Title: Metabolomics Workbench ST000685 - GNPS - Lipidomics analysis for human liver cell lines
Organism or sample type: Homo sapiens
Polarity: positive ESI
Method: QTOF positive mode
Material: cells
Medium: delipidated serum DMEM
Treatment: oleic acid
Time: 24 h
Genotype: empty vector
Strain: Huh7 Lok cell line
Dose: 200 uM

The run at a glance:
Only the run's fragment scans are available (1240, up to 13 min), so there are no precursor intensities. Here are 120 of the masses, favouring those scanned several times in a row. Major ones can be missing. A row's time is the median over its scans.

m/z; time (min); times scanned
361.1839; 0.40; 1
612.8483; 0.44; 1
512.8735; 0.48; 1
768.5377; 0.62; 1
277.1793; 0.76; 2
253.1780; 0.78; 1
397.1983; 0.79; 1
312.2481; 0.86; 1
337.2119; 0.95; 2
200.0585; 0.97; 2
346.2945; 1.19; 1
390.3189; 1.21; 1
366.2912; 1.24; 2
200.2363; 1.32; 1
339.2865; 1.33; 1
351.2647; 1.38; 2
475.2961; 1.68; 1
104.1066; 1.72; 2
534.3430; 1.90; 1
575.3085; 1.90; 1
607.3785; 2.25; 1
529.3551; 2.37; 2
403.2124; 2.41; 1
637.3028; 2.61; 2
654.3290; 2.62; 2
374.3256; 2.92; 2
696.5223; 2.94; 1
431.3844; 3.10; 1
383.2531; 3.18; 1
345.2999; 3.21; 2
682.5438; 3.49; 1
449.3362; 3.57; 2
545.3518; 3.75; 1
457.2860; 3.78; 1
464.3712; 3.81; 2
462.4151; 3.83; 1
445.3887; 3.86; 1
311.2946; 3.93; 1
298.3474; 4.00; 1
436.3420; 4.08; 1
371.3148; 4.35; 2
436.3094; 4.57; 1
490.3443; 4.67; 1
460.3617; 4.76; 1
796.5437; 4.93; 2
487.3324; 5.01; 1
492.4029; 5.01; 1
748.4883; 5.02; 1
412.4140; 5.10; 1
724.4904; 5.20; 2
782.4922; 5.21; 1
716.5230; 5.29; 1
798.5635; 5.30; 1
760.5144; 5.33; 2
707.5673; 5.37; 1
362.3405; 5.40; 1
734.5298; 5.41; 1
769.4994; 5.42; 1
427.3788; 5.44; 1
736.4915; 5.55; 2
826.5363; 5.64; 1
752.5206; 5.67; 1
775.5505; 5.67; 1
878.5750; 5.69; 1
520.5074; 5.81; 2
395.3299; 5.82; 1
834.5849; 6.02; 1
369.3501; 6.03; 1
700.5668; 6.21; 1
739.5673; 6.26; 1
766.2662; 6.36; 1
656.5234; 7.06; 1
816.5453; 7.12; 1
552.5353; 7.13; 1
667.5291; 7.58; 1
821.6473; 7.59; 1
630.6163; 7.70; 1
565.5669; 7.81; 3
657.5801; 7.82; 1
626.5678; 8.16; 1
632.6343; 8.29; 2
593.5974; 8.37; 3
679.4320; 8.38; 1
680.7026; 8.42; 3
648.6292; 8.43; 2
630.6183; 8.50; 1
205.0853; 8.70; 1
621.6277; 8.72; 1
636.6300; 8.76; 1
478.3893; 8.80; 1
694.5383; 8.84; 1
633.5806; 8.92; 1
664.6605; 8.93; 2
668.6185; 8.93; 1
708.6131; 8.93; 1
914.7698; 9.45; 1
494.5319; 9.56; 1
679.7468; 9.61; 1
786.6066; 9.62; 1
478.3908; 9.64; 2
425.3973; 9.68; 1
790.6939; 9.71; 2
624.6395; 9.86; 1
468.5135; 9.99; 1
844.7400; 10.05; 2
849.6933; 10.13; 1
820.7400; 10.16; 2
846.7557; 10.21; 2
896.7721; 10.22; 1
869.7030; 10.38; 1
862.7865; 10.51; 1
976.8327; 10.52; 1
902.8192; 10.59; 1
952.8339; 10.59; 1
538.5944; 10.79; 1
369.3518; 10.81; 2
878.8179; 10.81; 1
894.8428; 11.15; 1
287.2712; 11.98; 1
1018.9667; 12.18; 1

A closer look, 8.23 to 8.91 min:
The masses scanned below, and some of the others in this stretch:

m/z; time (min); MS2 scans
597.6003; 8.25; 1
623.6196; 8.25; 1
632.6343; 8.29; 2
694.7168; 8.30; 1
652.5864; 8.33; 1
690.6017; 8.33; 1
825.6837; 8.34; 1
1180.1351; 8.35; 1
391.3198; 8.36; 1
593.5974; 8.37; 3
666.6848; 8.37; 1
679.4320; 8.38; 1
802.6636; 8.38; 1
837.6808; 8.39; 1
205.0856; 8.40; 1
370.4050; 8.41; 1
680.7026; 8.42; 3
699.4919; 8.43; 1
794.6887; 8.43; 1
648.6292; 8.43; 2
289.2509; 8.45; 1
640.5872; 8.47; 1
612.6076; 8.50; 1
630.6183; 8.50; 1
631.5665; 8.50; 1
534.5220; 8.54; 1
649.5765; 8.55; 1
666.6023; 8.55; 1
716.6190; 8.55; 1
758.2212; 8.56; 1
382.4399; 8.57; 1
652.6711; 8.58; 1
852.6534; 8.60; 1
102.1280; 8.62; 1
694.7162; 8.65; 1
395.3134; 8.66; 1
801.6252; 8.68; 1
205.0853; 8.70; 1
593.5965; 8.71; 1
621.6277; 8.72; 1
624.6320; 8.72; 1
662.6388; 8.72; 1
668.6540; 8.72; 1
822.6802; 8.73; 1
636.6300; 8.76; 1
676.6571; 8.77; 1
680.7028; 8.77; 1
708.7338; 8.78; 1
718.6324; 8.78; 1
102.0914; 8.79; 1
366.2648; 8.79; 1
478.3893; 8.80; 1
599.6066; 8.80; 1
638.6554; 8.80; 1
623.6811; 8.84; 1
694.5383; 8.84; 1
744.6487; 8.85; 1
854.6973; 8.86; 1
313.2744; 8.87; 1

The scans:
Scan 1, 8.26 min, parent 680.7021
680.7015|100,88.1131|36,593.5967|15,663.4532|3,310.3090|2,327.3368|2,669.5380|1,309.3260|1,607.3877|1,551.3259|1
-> Small ions: 88.1131 C5H14N+. Ranked ion formulas (unconfirmed): C48H90N+ 0.24; C43H90N3O2+ 0.09.

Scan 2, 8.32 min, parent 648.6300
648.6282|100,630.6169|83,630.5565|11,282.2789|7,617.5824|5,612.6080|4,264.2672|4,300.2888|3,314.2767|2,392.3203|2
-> A weak lead: Cer 42:2;O2, C42H81NO3, [M+H]+. Estimated probability 0.52.
Annotated peaks:
- 648.6282 C42H82NO3+ (precursor)
- 630.6169 C42H80NO2+
- 617.5824 C41H77O3+
- 612.6080 C42H78NO+
- 282.2789 C18H36NO+
- 264.2672 C18H34N+

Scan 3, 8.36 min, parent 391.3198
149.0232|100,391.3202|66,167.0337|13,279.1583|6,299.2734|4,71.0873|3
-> Ion C25H43O3+, likely [M+H]+ of C25H42O3; structure open.

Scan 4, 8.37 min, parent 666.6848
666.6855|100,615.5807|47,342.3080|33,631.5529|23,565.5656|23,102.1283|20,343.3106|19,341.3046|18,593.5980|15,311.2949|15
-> Small ions: 102.1283 C6H16N+.

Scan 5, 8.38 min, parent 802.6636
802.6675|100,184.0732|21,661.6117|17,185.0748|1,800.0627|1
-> Likely the lipid PC O-38:1 (C46H92NO7P, [M+H]+). Estimated probability 0.79.
Annotated peaks:
- 802.6675 C46H93NO7P+ (precursor)
- 661.6117 C43H81O4+
- 184.0732 C5H15NO4P+

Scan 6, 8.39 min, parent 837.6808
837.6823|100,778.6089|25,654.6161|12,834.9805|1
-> Lipid SM 42:1;O2 (C47H95N2O6P, [M+Na]+); chains and positions are not fixed. Estimated probability 0.94.
Annotated peaks:
- 837.6823 C47H95N2NaO6P+ (precursor)
- 778.6089 C44H86NNaO6P+

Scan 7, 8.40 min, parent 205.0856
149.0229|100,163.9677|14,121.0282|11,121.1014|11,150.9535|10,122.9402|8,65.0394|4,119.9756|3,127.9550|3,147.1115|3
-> Likely Monobutyl phthalate, CCCCOC(=O)c1ccccc1C(=O)O or a close isomer (C12H14O4, [M+H-H2O]+). Estimated probability 0.80.
Possible structures for C12H14O4 [M+H-H2O]+ (probability):
- 38% Monobutyl phthalate, CCCCOC(=O)c1ccccc1C(=O)O
- 62% something else
Annotated peaks:
- 149.0229 C8H5O3+
- 121.1014 C9H13+
- 121.0282 C7H5O2+

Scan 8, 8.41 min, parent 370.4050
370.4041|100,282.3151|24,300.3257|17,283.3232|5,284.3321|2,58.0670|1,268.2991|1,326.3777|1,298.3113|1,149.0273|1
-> Ion formula C24H52NO+; adduct and structure open. Estimated probability 0.99.
Annotated peaks:
- 370.4041 C24H52NO+ (precursor)
- 300.3257 C19H42NO+
- 284.3321 C19H42N+
- 282.3151 C19H40N+

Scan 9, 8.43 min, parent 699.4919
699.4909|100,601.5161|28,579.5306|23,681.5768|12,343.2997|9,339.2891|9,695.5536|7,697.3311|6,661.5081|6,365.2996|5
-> Likely the lipid PA 34:0 (C37H73O8P, [M+Na]+). A better scan would help confirm this. Estimated probability 0.77.
Annotated peaks:
- 699.4909 C37H73NaO8P+ (precursor)
- 601.5161 C37H70NaO4+
- 579.5306 C35H72NaO4+
- 365.2996 C21H42NaO3+
- 343.2997 C24H39O+

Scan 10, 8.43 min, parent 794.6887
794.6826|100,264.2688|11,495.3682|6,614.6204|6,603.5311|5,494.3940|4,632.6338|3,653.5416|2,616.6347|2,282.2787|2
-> Ion C48H92NO7+, likely [M+H-H2O]+ of C48H93NO8; structure open. Estimated probability 0.92.
Annotated peaks:
- 794.6826 C48H92NO7+ (precursor)
- 632.6338 C42H82NO2+
- 616.6347 C42H82NO+
- 614.6204 C42H80NO+
- 603.5311 C39H71O4+
- 495.3682 C29H51O6+
- 282.2787 C18H36NO+
- 264.2688 C18H34N+

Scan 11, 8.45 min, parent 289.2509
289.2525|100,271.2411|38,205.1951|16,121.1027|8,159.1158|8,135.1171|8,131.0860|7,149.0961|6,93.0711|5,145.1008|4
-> Ion formula C20H33O+; adduct and structure open. Estimated probability 1.00.
Annotated peaks:
- 289.2525 C20H33O+ (precursor)
- 271.2411 C20H31+
- 205.1951 C15H25+
- 159.1158 C12H15+
- 149.0961 C10H13O+
- 145.1008 C11H13+
- 135.1171 C10H15+
- 131.0860 C10H11+
- 93.0711 C7H9+

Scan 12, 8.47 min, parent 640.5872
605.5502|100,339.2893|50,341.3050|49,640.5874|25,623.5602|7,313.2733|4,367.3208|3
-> [M+NH4]+ of DG 18:0_18:1, C39H74O5 (rule-based lipid annotation).
Annotated peaks:
- 640.5874 C39H78NO5+ (precursor)
- 623.5602 C39H75O5+
- 605.5502 C39H73O4+
- 341.3050 C21H41O3+
- 339.2893 C21H39O3+

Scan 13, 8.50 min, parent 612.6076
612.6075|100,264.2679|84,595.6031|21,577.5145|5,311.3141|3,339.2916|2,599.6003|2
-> Appears at about the same time as scan 2, and together they fit one molecule, C42H81NO3, as [M+H]+ there and [M+H-2H2O]+ here. A weak lead: Cer 42:2;O2, C42H81NO3, [M+H-2H2O]+. Estimated probability 0.52.
Annotated peaks:
- 612.6075 C42H78NO+ (precursor)
- 264.2679 C18H34N+

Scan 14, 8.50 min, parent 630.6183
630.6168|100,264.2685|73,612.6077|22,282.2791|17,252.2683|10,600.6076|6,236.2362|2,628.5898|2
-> Comes out with scan 2, and the two masses fit one molecule, C42H81NO3, as [M+H]+ there and [M+H-H2O]+ here. So this ion is probably C42H80NO2+.
Annotated peaks:
- 630.6168 C42H80NO2+ (precursor)
- 612.6077 C42H78NO+
- 600.6076 C41H78NO+
- 282.2791 C18H36NO+
- 264.2685 C18H34N+
- 252.2683 C17H34N+

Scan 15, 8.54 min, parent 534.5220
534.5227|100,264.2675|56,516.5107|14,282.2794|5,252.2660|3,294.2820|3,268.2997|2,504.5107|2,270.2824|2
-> ceramide; Cer 18:1;O2/17:0; C35H69NO3; [M+H-H2O]+.
Annotated peaks:
- 534.5227 C35H68NO2+ (precursor)
- 516.5107 C35H66NO+
- 282.2794 C18H36NO+
- 268.2997 C18H38N+
- 264.2675 C18H34N+

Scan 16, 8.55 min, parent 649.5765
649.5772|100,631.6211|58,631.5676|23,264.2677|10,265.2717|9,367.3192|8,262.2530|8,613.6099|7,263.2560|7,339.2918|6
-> Ion formula C41H77O5+; adduct and structure open.

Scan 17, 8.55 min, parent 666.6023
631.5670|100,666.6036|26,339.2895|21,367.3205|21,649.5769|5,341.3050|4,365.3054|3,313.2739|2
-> [M+NH4]+ of DG 18:1_20:1, C41H76O5 (rule-based lipid annotation). Double-bond positions are not determined.
Annotated peaks:
- 666.6036 C41H80NO5+ (precursor)
- 649.5769 C41H77O5+
- 631.5670 C41H75O4+
- 367.3205 C23H43O3+
- 339.2895 C21H39O3+

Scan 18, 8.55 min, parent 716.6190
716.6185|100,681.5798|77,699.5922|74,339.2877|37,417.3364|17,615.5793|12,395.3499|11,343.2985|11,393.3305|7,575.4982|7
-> diacylglycerol; DG 18:1_24:4; C45H78O5; [M+NH4]+.
Annotated peaks:
- 716.6185 C45H82NO5+ (precursor)
- 699.5922 C45H79O5+
- 681.5798 C45H77O4+
- 575.4982 C37H67O4+
- 417.3364 C27H45O3+
- 395.3499 C25H47O3+
- 343.2985 C24H39O+
- 339.2877 C21H39O3+

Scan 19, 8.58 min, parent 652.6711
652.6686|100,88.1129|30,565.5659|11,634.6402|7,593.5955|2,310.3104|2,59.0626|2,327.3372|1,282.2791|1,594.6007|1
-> Small ions: 88.1129 C5H14N+. Ranked ion formulas (unconfirmed): C46H86N+ 0.31.

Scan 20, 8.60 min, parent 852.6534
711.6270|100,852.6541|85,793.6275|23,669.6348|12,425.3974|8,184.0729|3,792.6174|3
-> Ion C49H91NO8P+, likely [M+H]+ of C49H90NO8P; structure open. Estimated probability 0.98. Class: Glycerophospholipids.
Annotated peaks:
- 852.6541 C49H91NO8P+ (precursor)
- 711.6270 C47H83O4+
- 425.3974 C27H53O3+

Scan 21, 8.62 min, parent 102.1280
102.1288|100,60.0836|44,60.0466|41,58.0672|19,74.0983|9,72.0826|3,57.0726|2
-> Ion formula probably C6H16N+.

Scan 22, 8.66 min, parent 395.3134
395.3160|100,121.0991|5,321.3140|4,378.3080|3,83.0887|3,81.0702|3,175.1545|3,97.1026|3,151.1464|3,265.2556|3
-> Ion formula probably C24H43O4+. A better scan would help confirm this.

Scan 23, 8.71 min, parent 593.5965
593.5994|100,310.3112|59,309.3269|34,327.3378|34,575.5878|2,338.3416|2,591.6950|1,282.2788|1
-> Ion formula C38H77N2O2+; adduct and structure open. Estimated probability 1.00. Class: Fatty Acyls.
Annotated peaks:
- 593.5994 C38H77N2O2+ (precursor)
- 575.5878 C38H75N2O+
- 327.3378 C20H43N2O+
- 310.3112 C20H40NO+
- 309.3269 C20H41N2+

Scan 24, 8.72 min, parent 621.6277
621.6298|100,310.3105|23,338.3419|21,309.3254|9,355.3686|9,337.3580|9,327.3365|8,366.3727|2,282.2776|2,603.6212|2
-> Ion C40H81N2O2+, likely [M+H]+ of C40H80N2O2; structure open. Estimated probability 0.99.
Possible structures for C40H80N2O2 [M+H]+ (probability):
- 21% CCCCCCCCCCCCCCCCCCCC(=O)NCCNC(=O)CCCCCCCCCCCCCCCCC (in silico)
- 79% something else
Annotated peaks:
- 621.6298 C40H81N2O2+ (precursor)
- 603.6212 C40H79N2O+
- 366.3727 C24H48NO+
- 355.3686 C22H47N2O+
- 338.3419 C22H44NO+
- 337.3580 C22H45N2+
- 327.3365 C20H43N2O+
- 310.3105 C20H40NO+
- 309.3254 C20H41N2+
- 282.2776 C18H36NO+

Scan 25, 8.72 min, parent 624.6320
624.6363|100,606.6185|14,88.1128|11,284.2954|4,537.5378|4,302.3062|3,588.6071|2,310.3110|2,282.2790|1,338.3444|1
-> C40H81NO3, [M+H]+: Cer 40:0;O2 or an isomer (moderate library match).
Annotated peaks:
- 606.6185 C40H80NO2+
- 588.6071 C40H78NO+
- 302.3062 C18H40NO2+
- 284.2954 C18H38NO+

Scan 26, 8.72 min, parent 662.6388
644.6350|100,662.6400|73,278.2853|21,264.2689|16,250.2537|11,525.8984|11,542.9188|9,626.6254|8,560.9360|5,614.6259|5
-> A weak lead: Cer 43:2;O2, C43H83NO3, [M+H]+. Estimated probability 0.56.
Annotated peaks:
- 662.6400 C43H84NO3+ (precursor)
- 644.6350 C43H82NO2+
- 626.6254 C43H80NO+
- 614.6259 C42H80NO+
- 278.2853 C19H36N+
- 264.2689 C18H34N+
- 250.2537 C17H32N+

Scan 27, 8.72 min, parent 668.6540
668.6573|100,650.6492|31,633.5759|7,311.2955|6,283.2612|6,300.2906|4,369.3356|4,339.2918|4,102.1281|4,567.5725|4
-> Ion C42H86NO4+, likely [M+H]+ of C42H85NO4; structure open. Estimated probability 0.91.
Annotated peaks:
- 668.6573 C42H86NO4+ (precursor)
- 650.6492 C42H84NO3+
- 567.5725 C37H75O3+
- 369.3356 C23H45O3+
- 311.2955 C20H39O2+
- 300.2906 C18H38NO2+
- 283.2612 C18H35O2+
- 102.1281 C6H16N+

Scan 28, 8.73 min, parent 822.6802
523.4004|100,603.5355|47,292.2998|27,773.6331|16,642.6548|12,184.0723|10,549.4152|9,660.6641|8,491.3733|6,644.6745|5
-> Ion formula C49H92NO8+; adduct and structure open. Estimated probability 0.99.
Annotated peaks:
- 773.6331 C48H85O7+
- 660.6641 C44H86NO2+
- 644.6745 C44H86NO+
- 642.6548 C44H84NO+
- 603.5355 C39H71O4+
- 549.4152 C33H57O6+
- 523.4004 C31H55O6+
- 491.3733 C30H51O5+
- 292.2998 C20H38N+

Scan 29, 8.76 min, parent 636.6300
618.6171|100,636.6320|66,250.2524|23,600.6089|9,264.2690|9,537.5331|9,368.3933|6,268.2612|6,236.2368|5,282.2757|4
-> A weak lead: Cer 41:1;O2, C41H81NO3, [M+H]+. Estimated probability 0.53.
Annotated peaks:
- 636.6320 C41H82NO3+ (precursor)
- 618.6171 C41H80NO2+
- 600.6089 C41H78NO+
- 268.2612 C17H34NO+
- 264.2690 C18H34N+
- 250.2524 C17H32N+
- 236.2368 C16H30N+

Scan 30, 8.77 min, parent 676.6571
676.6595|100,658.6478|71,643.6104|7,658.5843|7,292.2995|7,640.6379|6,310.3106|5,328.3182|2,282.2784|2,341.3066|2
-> A weak lead: Cer 44:2;O2, C44H85NO3, [M+H]+. Estimated probability 0.95.
Annotated peaks:
- 676.6595 C44H86NO3+ (precursor)
- 658.6478 C44H84NO2+
- 640.6379 C44H82NO+
- 310.3106 C20H40NO+
- 292.2995 C20H38N+

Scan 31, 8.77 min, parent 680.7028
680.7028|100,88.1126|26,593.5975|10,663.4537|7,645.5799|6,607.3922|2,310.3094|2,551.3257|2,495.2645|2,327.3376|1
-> Small ions: 88.1126 C5H14N+. Ranked ion formulas (unconfirmed): C48H90N+ 0.17.

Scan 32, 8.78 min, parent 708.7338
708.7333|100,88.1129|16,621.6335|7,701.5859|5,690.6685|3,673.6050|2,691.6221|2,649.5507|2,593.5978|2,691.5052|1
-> Small ions: 88.1129 C5H14N+. Ranked ion formulas (unconfirmed): C50H94N+ 0.24; C45H94N3O2+ 0.08.

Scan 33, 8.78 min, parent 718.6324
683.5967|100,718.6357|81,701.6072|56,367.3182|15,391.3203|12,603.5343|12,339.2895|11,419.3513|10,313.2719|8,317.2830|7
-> Ion formula probably C45H84NO5+.
Annotated peaks:
- 718.6357 C45H84NO5+ (precursor)
- 701.6072 C45H81O5+
- 683.5967 C45H79O4+
- 603.5343 C39H71O4+
- 419.3513 C27H47O3+
- 391.3203 C25H43O3+
- 367.3182 C23H43O3+
- 339.2895 C21H39O3+
- 317.2830 C22H37O+
- 313.2719 C19H37O3+

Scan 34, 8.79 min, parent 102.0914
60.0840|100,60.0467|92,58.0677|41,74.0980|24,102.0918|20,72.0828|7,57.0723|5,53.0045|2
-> Ion formula probably C5H12NO+.

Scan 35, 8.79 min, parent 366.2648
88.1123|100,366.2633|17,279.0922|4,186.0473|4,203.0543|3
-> Small ions: 88.1123 C5H14N+. Ranked ion formulas (unconfirmed): C21H36NO4+ 0.59.

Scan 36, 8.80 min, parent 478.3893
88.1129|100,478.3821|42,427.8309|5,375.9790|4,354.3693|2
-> Ion formula probably C29H52NO4+. Estimated probability 0.83. Class: Steroids and steroid derivatives.
Annotated peaks:
- 88.1129 C5H14N+

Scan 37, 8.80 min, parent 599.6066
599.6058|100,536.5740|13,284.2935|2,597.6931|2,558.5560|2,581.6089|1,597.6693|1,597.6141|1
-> Ranked ion formulas (unconfirmed): C37H79N2O3+ 0.33.

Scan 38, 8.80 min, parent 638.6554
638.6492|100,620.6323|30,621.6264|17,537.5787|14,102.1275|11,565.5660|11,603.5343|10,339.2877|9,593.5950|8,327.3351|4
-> Mass differences fit NH3 to 621.6264, C2H7N to 593.5950. Small ions: 102.1275 C6H16N+.

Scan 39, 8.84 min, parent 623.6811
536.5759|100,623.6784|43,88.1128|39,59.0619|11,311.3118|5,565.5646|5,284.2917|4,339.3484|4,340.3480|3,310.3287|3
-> Small ions: 88.1128 C5H14N+. Ranked ion formulas (unconfirmed): C41H87N2O+ 0.13.

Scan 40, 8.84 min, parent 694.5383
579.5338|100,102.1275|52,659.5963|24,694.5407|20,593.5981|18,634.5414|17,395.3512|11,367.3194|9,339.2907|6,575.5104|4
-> Ion formula probably C37H77NO8P+.

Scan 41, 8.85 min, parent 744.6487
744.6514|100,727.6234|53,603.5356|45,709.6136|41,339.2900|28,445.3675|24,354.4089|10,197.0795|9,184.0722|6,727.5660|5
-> Level 3: DG 18:1_26:4 | C47H82O5 | [M+NH4]+.
Annotated peaks:
- 744.6514 C47H86NO5+ (precursor)
- 727.6234 C47H83O5+
- 709.6136 C47H81O4+
- 603.5356 C39H71O4+
- 445.3675 C29H49O3+
- 354.4089 C24H52N+
- 339.2900 C21H39O3+
- 197.0795 C10H13O4+

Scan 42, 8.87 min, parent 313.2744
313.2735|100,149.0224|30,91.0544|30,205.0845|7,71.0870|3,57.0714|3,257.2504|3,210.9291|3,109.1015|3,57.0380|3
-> Ion formula C19H37O3+; adduct and structure open.

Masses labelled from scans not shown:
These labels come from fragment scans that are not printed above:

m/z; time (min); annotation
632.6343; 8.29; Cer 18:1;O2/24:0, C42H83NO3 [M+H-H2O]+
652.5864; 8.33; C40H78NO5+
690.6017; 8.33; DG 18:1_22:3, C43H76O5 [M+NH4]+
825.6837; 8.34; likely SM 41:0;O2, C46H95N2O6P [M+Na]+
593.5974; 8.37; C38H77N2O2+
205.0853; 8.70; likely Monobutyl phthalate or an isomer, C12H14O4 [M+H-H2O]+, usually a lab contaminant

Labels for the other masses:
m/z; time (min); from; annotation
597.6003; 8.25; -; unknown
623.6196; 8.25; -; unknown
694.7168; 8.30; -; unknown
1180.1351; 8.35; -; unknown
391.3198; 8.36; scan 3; probably C25H42O3 [M+H]+
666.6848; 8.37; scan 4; unknown
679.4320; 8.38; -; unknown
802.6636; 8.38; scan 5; likely PC O-38:1, C46H92NO7P [M+H]+
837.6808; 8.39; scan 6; SM 42:1;O2, C47H95N2O6P [M+Na]+
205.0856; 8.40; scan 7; likely Monobutyl phthalate or an isomer, C12H14O4 [M+H-H2O]+, usually a lab contaminant
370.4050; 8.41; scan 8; C24H52NO+
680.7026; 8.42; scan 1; unknown
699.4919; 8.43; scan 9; likely PA 34:0, C37H73O8P [M+Na]+
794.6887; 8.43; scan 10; probably C48H93NO8 [M+H-H2O]+
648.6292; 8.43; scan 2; tentatively Cer 42:2;O2, C42H81NO3 [M+H]+
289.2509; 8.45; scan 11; C20H33O+
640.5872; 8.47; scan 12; DG 18:0_18:1, C39H74O5 [M+NH4]+
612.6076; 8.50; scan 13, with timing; probably [M+H-2H2O]+ of the molecule that gives 648.6292 (tentatively Cer 42:2;O2)
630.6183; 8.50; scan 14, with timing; probably [M+H-H2O]+ of the molecule that gives 648.6292 (tentatively Cer 42:2;O2)
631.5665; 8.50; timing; probably [M+H-H2O]+ of the molecule that gives 666.6023 (DG 18:1_20:1)
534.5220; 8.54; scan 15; Cer 18:1;O2/17:0, C35H69NO3 [M+H-H2O]+
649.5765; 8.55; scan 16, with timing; probably [M+H]+ of the molecule that gives 666.6023 (DG 18:1_20:1)
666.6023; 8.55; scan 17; DG 18:1_20:1, C41H76O5 [M+NH4]+
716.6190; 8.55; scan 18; DG 18:1_24:4, C45H78O5 [M+NH4]+
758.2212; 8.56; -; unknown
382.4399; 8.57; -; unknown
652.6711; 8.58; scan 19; unknown
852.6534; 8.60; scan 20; probably C49H90NO8P [M+H]+
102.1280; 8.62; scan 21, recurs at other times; tentatively C6H16N+ (perhaps background, or a peak's tail)
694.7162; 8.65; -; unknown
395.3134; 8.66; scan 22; tentatively C24H43O4+
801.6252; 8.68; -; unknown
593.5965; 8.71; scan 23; C38H77N2O2+
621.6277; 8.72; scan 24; probably C40H80N2O2 [M+H]+
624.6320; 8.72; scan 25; tentatively Cer 40:0;O2 or an isomer, C40H81NO3 [M+H]+
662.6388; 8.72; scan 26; tentatively Cer 43:2;O2, C43H83NO3 [M+H]+
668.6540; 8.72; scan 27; probably C42H85NO4 [M+H]+
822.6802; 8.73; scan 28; C49H92NO8+
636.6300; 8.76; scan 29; tentatively Cer 41:1;O2, C41H81NO3 [M+H]+
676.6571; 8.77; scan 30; tentatively Cer 44:2;O2, C44H85NO3 [M+H]+
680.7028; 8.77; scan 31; unknown
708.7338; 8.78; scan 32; unknown
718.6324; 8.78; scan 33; tentatively C45H84NO5+
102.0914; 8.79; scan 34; tentatively C5H12NO+
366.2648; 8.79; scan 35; unknown
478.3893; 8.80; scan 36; tentatively C29H52NO4+
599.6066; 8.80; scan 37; unknown
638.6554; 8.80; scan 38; unknown
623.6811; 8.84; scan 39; unknown
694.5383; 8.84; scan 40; tentatively C37H77NO8P+
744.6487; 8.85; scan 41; DG 18:1_26:4, C47H82O5 [M+NH4]+
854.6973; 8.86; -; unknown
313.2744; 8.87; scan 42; probably C19H37O3+

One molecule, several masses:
- At 8.43 min, 3 masses probably come from one molecule, tentatively Cer 42:2;O2 (C42H81NO3): 648.6292 [M+H]+, 630.6183 [M+H-H2O]+ and 612.6076 [M+H-2H2O]+.
- At 8.55 min, 3 masses probably come from one molecule, DG 18:1_20:1 (C41H76O5): 666.6023 [M+NH4]+, 649.5765 [M+H]+ and 631.5665 [M+H-H2O]+.